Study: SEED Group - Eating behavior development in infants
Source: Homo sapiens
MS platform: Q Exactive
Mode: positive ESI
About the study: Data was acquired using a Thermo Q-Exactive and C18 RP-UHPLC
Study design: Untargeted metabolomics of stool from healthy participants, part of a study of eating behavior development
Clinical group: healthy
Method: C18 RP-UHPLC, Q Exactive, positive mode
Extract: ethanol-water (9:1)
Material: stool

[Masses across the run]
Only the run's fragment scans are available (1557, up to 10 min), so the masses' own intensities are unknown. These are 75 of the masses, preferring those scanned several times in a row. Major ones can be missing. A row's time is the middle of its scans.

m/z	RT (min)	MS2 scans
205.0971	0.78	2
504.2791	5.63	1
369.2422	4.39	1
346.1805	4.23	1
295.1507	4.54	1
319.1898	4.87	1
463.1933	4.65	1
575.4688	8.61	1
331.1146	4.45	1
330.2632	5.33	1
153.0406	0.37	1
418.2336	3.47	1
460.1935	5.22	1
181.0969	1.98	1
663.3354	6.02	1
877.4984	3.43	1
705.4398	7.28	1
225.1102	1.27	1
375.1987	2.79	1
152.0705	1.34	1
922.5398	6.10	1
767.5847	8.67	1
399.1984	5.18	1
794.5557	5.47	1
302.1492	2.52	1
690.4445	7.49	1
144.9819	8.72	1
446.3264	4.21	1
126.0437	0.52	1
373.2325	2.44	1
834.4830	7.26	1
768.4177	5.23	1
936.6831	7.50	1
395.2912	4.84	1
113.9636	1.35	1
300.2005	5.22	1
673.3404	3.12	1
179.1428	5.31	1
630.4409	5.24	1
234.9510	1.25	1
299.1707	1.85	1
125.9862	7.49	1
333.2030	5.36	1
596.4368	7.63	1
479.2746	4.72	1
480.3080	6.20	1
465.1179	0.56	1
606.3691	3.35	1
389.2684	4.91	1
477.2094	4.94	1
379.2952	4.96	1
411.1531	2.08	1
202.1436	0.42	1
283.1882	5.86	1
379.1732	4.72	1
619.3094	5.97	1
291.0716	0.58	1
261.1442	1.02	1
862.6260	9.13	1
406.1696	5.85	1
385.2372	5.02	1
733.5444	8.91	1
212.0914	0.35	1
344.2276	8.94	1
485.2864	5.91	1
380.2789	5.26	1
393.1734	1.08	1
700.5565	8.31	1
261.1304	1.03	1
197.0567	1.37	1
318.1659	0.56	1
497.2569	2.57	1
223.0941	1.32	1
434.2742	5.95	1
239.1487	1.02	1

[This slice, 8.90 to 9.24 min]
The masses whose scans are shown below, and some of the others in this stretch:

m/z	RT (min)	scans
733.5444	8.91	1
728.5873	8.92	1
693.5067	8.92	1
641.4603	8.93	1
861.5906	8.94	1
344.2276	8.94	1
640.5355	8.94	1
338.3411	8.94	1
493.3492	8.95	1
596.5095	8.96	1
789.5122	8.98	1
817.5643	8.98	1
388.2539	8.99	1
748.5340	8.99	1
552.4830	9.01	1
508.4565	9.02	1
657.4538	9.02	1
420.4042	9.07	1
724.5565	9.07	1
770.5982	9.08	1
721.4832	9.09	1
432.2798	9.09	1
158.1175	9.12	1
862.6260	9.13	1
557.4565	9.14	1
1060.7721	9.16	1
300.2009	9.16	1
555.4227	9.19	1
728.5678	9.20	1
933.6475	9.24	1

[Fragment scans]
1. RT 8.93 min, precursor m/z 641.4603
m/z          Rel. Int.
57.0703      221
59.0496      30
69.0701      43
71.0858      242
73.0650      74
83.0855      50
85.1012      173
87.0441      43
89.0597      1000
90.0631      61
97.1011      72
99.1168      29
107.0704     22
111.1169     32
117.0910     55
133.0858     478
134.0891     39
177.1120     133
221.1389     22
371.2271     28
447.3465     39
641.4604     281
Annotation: C34H66NaO9+; most likely C34H66O9 as [M+Na]+. No structure assigned. Another ion of the same compound would help confirm this.

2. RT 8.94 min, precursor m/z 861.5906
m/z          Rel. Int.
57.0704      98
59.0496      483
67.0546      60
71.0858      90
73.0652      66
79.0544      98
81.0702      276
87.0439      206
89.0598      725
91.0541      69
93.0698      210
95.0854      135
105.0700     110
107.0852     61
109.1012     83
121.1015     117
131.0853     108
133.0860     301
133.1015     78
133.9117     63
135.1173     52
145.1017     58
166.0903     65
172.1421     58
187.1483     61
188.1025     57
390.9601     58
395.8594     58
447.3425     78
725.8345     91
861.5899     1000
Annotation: Best ion formula, uncertain: C44H86NaO14+. A better scan would help confirm this.
Structure candidates for C44H86O14 [M+Na]+, most likely first: CCCCCCCCCCCC(=O)OCCOCCOCCOCCOCCOCCOCCOCCOCCOCCOCCOC(=O)CCCCCCCCC, p=24%; not listed, p=76%

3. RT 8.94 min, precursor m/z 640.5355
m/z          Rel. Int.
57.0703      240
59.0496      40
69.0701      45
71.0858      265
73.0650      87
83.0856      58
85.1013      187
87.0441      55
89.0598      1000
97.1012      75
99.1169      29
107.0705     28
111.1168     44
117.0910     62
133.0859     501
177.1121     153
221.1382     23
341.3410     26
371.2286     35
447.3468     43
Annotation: Peaks explained: 117.0910 C6H13O2+, 97.1012 C7H13+, 85.1013 C6H13+, 73.0650 C4H9O+, 71.0858 C5H11+, 57.0703 C4H9+. [M+NH4]+ of C34H70O9; a weak lead is CCCCCCCCCCCCCCCCCCOCCOCCOCCOCCOCCOCCOCCOCCO or something close to it. Class: Organooxygen compounds.

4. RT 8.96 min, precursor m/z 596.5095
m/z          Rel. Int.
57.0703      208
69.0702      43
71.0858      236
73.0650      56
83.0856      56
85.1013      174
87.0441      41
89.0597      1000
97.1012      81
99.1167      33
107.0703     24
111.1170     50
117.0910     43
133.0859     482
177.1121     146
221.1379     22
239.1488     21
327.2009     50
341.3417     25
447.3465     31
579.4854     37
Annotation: [M+NH4]+ of C32H66O8; a weak lead is CCCCCCCCCCCCCCCCCCOCCOCCOCCOCCOCCOCCOCCO or something close to it. Class: Organooxygen compounds.

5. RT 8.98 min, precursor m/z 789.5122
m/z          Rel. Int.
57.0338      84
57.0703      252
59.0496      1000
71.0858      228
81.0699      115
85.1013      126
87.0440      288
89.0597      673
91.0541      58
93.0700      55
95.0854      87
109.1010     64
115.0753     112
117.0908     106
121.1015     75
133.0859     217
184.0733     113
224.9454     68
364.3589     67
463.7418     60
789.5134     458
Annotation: [M+K]+ of C40H78O12; a weak lead is CCCCCCCCCCCC(=O)OCCOCCOCCOCCOCCOCCOCCOCCOCCOC(=O)CCCCCCCCC or something close to it. Another ion of the same compound would help confirm this.

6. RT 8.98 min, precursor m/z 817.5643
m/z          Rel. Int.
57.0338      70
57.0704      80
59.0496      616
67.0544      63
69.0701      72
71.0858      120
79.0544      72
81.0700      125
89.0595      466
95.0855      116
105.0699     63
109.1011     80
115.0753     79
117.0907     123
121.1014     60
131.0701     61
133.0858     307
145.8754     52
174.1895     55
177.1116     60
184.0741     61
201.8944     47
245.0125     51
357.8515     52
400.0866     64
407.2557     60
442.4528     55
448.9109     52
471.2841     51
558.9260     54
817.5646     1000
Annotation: [M+Na]+ of C42H82O13; a weak lead is CCCCCCCCCCCC(=O)OCCOCCOCCOCCOCCOCCOCCOCCOCCOCCOC(=O)CCCCCCCCC or something close to it. A better scan would help confirm this.

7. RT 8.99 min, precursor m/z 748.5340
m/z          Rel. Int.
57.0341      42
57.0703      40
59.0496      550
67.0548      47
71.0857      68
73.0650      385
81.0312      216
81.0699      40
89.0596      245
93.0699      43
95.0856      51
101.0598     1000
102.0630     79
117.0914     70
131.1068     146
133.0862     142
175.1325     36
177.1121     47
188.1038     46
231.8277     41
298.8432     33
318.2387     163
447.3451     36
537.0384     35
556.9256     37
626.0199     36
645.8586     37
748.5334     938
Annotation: Low-mass fragments fit 131.1068 C7H15O2+, 101.0598 C5H9O2+, 89.0596 C4H9O2+, 73.0650 C4H9O+, 59.0496 C3H7O+. Candidate ion formulas, none certain: C43H74NO9+ 0.65. Top candidate: [M+H]+ of C43H73NO9. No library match.

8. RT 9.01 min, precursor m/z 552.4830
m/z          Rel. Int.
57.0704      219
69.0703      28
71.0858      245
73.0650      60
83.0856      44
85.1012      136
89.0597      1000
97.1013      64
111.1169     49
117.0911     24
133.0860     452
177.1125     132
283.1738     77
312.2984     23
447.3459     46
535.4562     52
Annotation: [M+NH4]+ of C30H62O7; a weak lead is CCCCCCCCCCCCCCCCCCOCCOCCOCCOCCOCCOCCO or something close to it. Class: Organooxygen compounds.

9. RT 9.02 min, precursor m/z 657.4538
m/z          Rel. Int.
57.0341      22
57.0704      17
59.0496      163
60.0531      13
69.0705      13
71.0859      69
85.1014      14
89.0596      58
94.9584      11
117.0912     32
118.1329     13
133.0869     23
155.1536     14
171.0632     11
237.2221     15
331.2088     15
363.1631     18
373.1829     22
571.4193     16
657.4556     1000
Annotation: Best ion formula, uncertain: C36H65O10+. This spectrum alone may not be enough to confirm it.

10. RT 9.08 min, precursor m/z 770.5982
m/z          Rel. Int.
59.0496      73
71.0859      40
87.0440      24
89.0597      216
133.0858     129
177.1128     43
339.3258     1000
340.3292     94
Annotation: C40H84NO12+; most likely C40H80O12 as [M+NH4]+. No structure assigned.
Structure candidates for C40H80O12 [M+NH4]+, most likely first: CCCCCCCCCCCCCCCCCCCC(=O)OCCOCCOCCOCCOCCOCCOCCOCCOCCOCCO (in silico), p=14%; CCCCCCCCC=CCCCCCCCCOCCOCCOCCOCCOCCOCCOCCOCCOCCOCCOCCO (in silico), p=3%; not listed, p=83%

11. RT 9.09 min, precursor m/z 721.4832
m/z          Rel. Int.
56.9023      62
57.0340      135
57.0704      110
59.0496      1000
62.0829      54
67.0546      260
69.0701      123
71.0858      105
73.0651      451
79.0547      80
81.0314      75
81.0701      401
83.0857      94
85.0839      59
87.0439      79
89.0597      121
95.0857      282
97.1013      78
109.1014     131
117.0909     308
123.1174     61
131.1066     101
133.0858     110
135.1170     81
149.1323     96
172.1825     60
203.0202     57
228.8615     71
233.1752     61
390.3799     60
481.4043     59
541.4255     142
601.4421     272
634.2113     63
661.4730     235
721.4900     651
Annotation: C39H70NaO10+; most likely C39H70O10 as [M+Na]+. No structure assigned.

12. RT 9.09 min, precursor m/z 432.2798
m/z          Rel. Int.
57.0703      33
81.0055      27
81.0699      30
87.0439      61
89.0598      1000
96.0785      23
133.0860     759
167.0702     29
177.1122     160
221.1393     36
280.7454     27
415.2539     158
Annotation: Precursor loses NH3 to 415.2539. [M+NH4]+ of C18H38O10, probably Nonaethylene glycol, OCCOCCOCCOCCOCCOCCOCCOCCOCCO. Class: Organooxygen compounds.
Structure candidates for C18H38O10 [M+NH4]+, most likely first: Nonaethylene glycol, OCCOCCOCCOCCOCCOCCOCCOCCOCCO, p=88%; not listed, p=12%

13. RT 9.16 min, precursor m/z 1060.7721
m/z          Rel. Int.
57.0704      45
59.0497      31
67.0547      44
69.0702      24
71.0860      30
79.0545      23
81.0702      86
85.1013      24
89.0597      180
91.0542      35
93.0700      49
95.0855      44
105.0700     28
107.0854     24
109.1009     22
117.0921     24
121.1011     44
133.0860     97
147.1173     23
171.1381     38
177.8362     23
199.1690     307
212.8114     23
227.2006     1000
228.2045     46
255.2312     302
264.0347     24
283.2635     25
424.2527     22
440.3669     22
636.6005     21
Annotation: Fragment formulas: 255.2312 C16H31O2+, 227.2006 C14H27O2+, 199.1690 C12H23O2+. C54H110NO18+; most likely C54H106O18 as [M+NH4]+. No structure assigned.
Structure candidates for C54H106O18 [M+NH4]+, most likely first: CCCCCCCCCCCC(=O)OCCOCCOCCOCCOCCOCCOCCOCCOCCOCCOCCOCCOCCOCCOCCOC(=O)CCCCCCCCCCC (in silico), p=12%; CCCCCCCCCCCCCC(=O)OCCOCCOCCOCCOCCOCCOCCOCCOCCOCCOCCOCCOCCOCCOCCOC(=O)CCCCCCCCC (in silico), p=5%; not listed, p=83%

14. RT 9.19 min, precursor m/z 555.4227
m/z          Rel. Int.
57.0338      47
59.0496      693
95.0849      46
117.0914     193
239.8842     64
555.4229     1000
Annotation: C30H60NaO7+; most likely C30H60O7 as [M+Na]+. No structure assigned. Another ion of the same compound would help confirm this.

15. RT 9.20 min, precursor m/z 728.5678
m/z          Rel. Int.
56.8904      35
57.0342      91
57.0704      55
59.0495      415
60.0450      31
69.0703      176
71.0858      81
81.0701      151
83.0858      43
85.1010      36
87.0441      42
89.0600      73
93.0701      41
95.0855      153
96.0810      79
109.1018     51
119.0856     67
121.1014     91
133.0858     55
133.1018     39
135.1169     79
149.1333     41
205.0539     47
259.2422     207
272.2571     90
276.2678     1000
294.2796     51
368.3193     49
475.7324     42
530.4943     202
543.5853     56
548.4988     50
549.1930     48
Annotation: Probably HexCer 35:2;O3, C41H77NO9, as [M+H]+.

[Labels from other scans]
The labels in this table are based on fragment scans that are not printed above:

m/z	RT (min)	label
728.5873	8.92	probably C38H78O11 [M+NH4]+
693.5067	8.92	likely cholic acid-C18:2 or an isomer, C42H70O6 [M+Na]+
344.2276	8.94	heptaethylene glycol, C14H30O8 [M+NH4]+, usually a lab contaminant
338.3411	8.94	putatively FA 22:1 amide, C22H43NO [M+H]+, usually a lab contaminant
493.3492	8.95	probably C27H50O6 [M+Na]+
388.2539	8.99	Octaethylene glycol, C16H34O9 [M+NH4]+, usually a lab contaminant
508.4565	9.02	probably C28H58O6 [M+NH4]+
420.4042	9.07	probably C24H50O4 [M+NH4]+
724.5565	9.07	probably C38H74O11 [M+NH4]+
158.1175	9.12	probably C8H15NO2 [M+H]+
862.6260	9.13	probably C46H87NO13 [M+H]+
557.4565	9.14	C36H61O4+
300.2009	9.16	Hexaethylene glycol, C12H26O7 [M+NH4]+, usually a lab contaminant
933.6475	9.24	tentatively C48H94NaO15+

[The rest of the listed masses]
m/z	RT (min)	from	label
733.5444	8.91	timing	probably [M+H-H2O]+ of the molecule that gives 789.5122 (C40H78O12), usually a lab contaminant
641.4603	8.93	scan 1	probably C34H66O9 [M+Na]+
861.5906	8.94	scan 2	tentatively C44H86NaO14+
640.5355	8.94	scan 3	tentatively CCCCCCCCCCCCCCCCCCOCCOCCOCCOCCOCCOCCOCCOCCO or an isomer, C34H70O9 [M+NH4]+, usually a lab contaminant
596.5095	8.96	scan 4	tentatively CCCCCCCCCCCCCCCCCCOCCOCCOCCOCCOCCOCCOCCO or an isomer, C32H66O8 [M+NH4]+, usually a lab contaminant
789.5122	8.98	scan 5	tentatively CCCCCCCCCCCC(=O)OCCOCCOCCOCCOCCOCCOCCOCCOCCOC(=O)CCCCCCCCC or an isomer, C40H78O12 [M+K]+, usually a lab contaminant
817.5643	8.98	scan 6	tentatively CCCCCCCCCCCC(=O)OCCOCCOCCOCCOCCOCCOCCOCCOCCOCCOC(=O)CCCCCCCCC or an isomer, C42H82O13 [M+Na]+, usually a lab contaminant
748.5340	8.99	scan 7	unlabelled
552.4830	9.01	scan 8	tentatively CCCCCCCCCCCCCCCCCCOCCOCCOCCOCCOCCOCCO or an isomer, C30H62O7 [M+NH4]+, usually a lab contaminant
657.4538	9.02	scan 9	tentatively C36H65O10+
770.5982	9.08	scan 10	probably C40H80O12 [M+NH4]+
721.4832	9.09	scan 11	probably C39H70O10 [M+Na]+
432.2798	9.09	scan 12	likely Nonaethylene glycol, C18H38O10 [M+NH4]+, usually a lab contaminant
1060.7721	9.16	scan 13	probably C54H106O18 [M+NH4]+
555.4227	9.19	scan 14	probably C30H60O7 [M+Na]+
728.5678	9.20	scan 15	likely HexCer 35:2;O3, C41H77NO9 [M+H]+

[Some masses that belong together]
- At 8.98 min, 2 masses probably come from one molecule, tentatively CCCCCCCCCCCC(=O)OCCOCCOCCOCCOCCOCCOCCOCCOCCOC(=O)CCCCCCCCC or an isomer (C40H78O12), usually a lab contaminant: 789.5122 [M+K]+ and 733.5444 [M+H-H2O]+.